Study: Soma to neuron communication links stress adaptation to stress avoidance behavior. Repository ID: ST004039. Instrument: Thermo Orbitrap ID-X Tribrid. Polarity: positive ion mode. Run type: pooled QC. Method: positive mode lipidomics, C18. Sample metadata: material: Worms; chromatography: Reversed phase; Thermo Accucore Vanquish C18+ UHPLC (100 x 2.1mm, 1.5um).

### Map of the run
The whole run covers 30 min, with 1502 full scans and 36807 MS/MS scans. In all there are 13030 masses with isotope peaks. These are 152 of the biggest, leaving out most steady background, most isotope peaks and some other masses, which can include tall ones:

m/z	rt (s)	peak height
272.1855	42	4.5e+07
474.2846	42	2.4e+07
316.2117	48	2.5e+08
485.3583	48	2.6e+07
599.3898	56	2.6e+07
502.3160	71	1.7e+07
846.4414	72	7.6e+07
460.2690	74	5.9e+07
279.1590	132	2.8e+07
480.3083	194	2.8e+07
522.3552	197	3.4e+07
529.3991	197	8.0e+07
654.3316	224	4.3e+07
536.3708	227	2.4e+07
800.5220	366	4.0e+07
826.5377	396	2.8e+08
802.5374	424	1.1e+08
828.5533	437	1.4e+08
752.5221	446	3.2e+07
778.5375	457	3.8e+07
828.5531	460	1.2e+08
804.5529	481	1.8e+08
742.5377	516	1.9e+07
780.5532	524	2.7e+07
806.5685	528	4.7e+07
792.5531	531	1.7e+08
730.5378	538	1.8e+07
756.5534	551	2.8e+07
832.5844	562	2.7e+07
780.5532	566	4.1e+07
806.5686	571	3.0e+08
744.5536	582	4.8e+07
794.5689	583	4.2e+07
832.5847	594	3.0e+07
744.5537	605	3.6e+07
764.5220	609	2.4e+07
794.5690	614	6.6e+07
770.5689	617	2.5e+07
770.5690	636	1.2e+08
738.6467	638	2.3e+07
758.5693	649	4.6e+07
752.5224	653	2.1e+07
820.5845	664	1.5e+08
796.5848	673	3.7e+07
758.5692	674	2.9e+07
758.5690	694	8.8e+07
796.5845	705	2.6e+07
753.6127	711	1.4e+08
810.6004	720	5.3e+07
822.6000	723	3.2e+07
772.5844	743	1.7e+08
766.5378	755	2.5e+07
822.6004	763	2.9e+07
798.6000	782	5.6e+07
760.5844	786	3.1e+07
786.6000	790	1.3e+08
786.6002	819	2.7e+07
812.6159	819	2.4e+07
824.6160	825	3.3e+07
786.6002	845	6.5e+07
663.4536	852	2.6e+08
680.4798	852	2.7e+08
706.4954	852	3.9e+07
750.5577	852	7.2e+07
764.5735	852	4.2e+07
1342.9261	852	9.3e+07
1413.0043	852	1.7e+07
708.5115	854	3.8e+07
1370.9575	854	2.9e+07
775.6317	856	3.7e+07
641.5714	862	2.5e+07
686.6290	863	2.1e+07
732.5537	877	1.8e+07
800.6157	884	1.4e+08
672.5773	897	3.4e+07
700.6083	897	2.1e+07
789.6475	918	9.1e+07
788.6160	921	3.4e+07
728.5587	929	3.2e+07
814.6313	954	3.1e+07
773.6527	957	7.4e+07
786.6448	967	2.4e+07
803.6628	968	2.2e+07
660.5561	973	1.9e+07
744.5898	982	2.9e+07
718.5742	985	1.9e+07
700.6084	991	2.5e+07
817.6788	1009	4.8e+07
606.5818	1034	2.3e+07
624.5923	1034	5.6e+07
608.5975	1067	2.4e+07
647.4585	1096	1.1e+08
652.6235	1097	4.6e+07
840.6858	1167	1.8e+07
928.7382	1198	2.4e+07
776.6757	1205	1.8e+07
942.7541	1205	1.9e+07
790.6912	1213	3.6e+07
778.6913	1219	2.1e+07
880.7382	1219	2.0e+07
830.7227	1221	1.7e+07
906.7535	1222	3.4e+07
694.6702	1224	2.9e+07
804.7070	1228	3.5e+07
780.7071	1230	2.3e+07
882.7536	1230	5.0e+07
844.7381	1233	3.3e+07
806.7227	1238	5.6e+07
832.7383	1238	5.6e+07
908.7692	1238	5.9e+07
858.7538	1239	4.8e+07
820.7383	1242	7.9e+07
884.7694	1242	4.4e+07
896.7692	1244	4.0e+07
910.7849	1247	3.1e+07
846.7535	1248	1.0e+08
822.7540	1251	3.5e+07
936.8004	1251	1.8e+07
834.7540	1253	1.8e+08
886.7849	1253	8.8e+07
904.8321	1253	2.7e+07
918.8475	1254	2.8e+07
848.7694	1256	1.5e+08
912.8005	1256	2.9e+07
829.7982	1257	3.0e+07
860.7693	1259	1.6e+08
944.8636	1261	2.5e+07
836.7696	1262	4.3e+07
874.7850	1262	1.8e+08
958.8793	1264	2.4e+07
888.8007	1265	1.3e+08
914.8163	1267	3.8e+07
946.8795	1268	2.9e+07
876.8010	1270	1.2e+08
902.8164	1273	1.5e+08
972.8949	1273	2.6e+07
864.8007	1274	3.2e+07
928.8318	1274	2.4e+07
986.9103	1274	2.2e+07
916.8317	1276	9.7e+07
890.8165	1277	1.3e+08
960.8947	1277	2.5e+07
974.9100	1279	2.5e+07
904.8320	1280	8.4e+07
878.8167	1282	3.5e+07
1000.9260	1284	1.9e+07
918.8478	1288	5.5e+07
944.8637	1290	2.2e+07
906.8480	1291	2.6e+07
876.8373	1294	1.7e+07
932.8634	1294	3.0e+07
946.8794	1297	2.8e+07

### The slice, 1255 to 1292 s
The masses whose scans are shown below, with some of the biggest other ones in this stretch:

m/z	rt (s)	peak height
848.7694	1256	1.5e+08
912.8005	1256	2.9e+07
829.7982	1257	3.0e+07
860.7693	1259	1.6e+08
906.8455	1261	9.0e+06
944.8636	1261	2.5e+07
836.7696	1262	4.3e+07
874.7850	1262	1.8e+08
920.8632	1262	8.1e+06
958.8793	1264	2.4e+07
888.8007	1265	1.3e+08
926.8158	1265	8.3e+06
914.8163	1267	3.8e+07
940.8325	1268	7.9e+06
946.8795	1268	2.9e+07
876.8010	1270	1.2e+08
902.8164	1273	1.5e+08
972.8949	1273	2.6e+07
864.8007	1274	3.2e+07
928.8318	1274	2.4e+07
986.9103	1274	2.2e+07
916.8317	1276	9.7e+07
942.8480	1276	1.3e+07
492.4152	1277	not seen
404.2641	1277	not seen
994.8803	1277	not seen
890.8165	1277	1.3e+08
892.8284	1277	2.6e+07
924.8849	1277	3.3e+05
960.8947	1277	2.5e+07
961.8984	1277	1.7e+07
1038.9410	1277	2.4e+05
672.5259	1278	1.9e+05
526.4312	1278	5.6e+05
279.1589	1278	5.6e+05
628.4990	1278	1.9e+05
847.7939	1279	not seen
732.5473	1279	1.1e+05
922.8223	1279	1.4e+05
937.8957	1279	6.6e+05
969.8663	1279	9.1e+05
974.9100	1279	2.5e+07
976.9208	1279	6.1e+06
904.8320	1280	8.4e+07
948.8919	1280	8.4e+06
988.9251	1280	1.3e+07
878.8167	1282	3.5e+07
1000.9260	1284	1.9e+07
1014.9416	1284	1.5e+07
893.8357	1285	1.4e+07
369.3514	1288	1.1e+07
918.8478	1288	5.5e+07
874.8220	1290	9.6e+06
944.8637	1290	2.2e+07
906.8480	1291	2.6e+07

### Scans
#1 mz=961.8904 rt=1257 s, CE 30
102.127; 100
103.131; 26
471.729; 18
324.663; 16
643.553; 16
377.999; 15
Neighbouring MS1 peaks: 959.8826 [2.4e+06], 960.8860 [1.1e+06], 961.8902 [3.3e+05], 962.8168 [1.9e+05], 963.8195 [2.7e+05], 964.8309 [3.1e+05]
Best ion formula, uncertain: C60H117N2O6+. Another ion of the same compound would help confirm this.

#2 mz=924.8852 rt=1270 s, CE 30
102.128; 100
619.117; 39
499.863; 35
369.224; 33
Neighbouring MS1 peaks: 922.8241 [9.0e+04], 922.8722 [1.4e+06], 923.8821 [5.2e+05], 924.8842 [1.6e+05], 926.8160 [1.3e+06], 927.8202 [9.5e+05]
Best ion formula, uncertain: C58H116NO6+. What was isolated is the M+2 isotope of that ion.

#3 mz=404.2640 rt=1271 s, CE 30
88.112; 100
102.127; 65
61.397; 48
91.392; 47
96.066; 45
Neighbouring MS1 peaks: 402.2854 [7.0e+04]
Best ion formula, uncertain: C20H38NO7+. This scan alone may not settle the call.

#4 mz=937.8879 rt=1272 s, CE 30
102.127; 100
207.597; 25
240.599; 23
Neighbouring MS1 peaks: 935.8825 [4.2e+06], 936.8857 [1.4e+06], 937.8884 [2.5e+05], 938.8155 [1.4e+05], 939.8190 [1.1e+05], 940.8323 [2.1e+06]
Composition C58H117N2O6+; not identified further. Another ion of the same compound would help confirm this.

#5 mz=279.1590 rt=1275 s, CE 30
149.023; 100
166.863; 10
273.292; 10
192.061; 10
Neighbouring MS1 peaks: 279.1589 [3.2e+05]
Ion C16H23O4+, likely [M+H]+ of C16H22O4; structure open. Likely class: Benzene and substituted derivatives.
Ranked candidates for C16H22O4 [M+H]+: Dibutyl phthalate, CCCCOC(=O)c1ccccc1C(=O)OCCCC: 26%; Diisobutyl phthalate, CC(C)COC(=O)c1ccccc1C(=O)OCC(C)C: 6%; Octyl hydrogen phthalate, CCCCCCCCOC(=O)c1ccccc1C(=O)O: 5%; not listed: 63%

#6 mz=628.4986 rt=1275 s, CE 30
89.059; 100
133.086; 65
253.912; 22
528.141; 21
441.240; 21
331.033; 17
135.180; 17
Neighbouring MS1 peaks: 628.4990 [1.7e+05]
Fragment formulas: 133.086 C6H13O3+, 89.059 C4H9O2+. Best ion formula, uncertain: C32H70NO10+.
Ranked candidates for C32H66O10 [M+NH4]+: CCCCCCCCCCCCCCOCCOCCOCCOCCOCCOCCOCCOCCOCCO: 22%; CCCCCCCCOCCOCCOCCOCCOCCOCCOCCOCCOCCOCCCCCC: 6%; CCCCCCCOCCOCCOCCOCCOCCOCCOCCOCCOCCOCCCCCCC: 5%; not listed: 67%

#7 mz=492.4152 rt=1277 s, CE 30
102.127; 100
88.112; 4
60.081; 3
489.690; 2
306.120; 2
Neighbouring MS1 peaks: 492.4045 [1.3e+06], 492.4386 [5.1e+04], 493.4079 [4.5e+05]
Low-mass fragments fit 102.127 C6H16N+. Ranked ion formulas (unconfirmed): C29H54N3O3+ 0.24.

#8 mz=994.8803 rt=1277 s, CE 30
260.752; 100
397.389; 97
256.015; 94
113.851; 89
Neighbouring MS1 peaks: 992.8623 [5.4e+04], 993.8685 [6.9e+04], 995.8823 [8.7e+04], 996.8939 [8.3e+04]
Best ion formula, uncertain: C64H116NO6+. This scan alone may not settle the call.

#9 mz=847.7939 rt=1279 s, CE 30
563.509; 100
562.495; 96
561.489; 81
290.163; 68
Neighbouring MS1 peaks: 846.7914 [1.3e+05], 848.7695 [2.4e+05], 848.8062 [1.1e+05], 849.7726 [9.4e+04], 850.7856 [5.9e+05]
Best ion formula, uncertain: C54H104NO5+. What was isolated is the M+1 isotope of that ion.

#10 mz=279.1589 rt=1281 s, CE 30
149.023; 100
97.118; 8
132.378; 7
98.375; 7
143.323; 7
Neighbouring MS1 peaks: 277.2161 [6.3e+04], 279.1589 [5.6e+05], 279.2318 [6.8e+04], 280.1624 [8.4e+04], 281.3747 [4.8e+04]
Ion C16H23O4+, likely [M+H]+ of C16H22O4; structure open. Likely class: Benzene and substituted derivatives. This scan alone may not settle the call.
Ranked candidates for C16H22O4 [M+H]+: Dibutyl phthalate, CCCCOC(=O)c1ccccc1C(=O)OCCCC: 29%; Diisobutyl phthalate, CC(C)COC(=O)c1ccccc1C(=O)OCC(C)C: 12%; Octyl hydrogen phthalate, CCCCCCCCOC(=O)c1ccccc1C(=O)O: 3%; not listed: 56%

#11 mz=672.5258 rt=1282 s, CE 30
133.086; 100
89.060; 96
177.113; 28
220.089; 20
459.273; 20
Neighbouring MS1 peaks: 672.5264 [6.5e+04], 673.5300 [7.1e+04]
Low-mass fragments fit 133.086 C6H13O3+, 89.060 C4H9O2+.

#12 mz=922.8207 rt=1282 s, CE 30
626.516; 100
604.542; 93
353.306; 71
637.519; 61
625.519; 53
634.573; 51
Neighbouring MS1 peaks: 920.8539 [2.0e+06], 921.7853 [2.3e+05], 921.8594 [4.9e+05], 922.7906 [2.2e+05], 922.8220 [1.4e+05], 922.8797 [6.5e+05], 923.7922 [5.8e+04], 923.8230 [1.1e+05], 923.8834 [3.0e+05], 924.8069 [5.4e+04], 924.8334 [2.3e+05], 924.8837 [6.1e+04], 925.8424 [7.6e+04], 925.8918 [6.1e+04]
Best ion formula, uncertain: C58H109NNaO5+. Another ion of the same compound would help confirm this. The spectrum may be mixed.

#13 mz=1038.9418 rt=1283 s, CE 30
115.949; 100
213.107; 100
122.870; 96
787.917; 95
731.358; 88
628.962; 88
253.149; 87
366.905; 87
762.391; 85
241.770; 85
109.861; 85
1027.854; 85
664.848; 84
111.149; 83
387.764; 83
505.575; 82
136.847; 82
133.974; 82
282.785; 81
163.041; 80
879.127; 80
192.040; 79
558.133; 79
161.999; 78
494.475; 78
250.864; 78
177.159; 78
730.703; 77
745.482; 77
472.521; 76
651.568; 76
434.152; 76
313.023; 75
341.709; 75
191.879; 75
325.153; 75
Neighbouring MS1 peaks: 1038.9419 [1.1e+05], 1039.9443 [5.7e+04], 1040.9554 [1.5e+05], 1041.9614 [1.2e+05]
Best ion formula, uncertain: C67H124NO6+. This scan alone may not settle the call. Much of the strong signal is not assigned to this ion.

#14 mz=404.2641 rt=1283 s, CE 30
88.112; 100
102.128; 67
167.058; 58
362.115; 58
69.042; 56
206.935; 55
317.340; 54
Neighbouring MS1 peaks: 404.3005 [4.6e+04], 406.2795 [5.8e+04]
Best ion formula, uncertain: C20H38NO7+. This scan alone may not settle the call.

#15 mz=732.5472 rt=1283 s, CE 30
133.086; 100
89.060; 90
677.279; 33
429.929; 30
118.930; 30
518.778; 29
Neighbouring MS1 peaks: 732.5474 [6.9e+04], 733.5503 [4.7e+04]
Assigned ions: 133.086 C6H13O3+, 89.060 C4H9O2+. Best ion formula, uncertain: C36H78NO13+.
Ranked candidates for C36H74O13 [M+NH4]+: CCCCCCCCCCCCOCCOCCOCCOCCOCCOCCOCCOCCOCCOCCOCCOCCO: 22%; not listed: 78%

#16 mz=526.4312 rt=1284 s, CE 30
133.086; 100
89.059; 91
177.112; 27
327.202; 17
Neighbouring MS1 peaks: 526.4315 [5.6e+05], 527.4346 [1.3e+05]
Ion C27H60NO8+, likely [M+NH4]+ of C27H56O8; structure open. Likely class: Organooxygen compounds.
Ranked candidates for C27H56O8 [M+NH4]+: CCCCCCCCCCCCCOCCOCCOCCOCCOCCOCCOCCO: 19%; CCCCCCCCCCCC(C)OCCOCCOCCOCCOCCOCCOCCO (in silico): 10%; not listed: 71%

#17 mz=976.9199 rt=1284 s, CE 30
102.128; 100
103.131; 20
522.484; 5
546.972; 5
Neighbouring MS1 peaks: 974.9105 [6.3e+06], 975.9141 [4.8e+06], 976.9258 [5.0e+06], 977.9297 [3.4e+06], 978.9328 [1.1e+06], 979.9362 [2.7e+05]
Best ion formula, uncertain: C62H120NO6+. What was isolated is the M+2 isotope of that ion.

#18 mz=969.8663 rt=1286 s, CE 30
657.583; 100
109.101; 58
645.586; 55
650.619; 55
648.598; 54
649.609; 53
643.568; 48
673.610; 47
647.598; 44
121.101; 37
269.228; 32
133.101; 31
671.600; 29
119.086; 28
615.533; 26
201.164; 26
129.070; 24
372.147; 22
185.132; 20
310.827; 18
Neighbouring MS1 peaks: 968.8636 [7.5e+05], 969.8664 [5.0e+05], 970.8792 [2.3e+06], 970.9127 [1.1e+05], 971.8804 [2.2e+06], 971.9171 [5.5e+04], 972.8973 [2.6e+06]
Composition C62H114NO6+; not identified further. What was isolated is the M+1 isotope of that ion.

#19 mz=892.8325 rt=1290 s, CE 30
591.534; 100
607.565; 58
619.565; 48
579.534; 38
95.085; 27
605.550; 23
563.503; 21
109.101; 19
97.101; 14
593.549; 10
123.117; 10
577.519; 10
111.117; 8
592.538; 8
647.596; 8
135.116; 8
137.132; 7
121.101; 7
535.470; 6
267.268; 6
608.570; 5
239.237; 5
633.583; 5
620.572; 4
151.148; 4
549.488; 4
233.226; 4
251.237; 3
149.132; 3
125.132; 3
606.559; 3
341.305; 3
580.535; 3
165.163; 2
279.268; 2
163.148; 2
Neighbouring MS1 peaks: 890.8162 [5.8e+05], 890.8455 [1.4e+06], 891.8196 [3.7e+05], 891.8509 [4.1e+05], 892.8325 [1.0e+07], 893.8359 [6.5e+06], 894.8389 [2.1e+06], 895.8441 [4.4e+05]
Fragment formulas: 619.565 C40H75O4+, 607.565 C39H75O4+, 591.534 C38H71O4+. [M+NH4]+ of TG 53:1, C56H106O6 (rule-based lipid annotation). Sum composition; the individual chains are not resolved.

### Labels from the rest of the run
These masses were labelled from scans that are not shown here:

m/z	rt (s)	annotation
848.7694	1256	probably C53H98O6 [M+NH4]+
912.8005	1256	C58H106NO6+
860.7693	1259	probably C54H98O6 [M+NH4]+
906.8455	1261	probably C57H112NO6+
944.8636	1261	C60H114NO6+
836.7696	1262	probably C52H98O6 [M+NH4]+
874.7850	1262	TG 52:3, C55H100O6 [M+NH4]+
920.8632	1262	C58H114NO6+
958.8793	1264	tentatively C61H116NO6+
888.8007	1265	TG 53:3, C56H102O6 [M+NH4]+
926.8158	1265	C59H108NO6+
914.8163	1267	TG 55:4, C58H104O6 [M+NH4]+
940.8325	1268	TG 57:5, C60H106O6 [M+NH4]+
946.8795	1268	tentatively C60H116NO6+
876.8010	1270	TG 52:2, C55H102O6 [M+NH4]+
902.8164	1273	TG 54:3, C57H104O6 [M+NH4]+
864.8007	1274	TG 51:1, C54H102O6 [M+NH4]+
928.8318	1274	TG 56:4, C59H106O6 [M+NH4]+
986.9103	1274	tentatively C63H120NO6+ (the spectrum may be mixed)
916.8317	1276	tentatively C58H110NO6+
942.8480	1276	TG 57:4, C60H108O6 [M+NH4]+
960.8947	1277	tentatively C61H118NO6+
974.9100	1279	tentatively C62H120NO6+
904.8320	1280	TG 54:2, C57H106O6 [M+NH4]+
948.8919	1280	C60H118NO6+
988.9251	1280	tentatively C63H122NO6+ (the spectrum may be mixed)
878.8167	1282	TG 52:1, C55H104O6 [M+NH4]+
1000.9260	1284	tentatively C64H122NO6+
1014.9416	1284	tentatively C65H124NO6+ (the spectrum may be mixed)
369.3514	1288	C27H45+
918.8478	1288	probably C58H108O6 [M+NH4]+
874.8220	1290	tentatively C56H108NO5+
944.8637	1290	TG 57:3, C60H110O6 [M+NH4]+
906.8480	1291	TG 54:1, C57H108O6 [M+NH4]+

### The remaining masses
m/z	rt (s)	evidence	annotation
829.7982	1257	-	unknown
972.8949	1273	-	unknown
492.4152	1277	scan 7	unknown
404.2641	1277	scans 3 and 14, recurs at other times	tentatively C20H38NO7+ (not in the survey scan, so doubtful) (perhaps background, or a peak's tail)
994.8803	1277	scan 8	tentatively C64H116NO6+ (not in the survey scan, so doubtful)
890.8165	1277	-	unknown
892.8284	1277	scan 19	TG 53:1, C56H106O6 [M+NH4]+
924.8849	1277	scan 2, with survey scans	probably an isotope peak of 923.8829
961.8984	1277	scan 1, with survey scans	probably an isotope peak of 960.8947, and not the ion that its scan alone suggests
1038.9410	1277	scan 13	tentatively C67H124NO6+ (the spectrum may be mixed)
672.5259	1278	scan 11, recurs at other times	unknown (perhaps background, or a peak's tail)
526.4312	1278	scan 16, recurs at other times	probably C27H56O8 [M+NH4]+ (perhaps background, or a peak's tail)
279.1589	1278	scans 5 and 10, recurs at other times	probably C16H22O4 [M+H]+ (perhaps background, or a peak's tail)
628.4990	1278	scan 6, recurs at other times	tentatively C32H70NO10+ (perhaps background, or a peak's tail)
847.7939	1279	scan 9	perhaps an isotope peak of C54H104NO5+ (not in the survey scan, so doubtful)
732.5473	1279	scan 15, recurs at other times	tentatively C36H78NO13+ (perhaps background, or a peak's tail)
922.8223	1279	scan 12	tentatively C58H109NNaO5+ (the spectrum may be mixed)
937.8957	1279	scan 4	probably C58H117N2O6+
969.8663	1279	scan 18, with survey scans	probably an isotope peak of 968.8638
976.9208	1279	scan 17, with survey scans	probably an isotope peak of 974.9100
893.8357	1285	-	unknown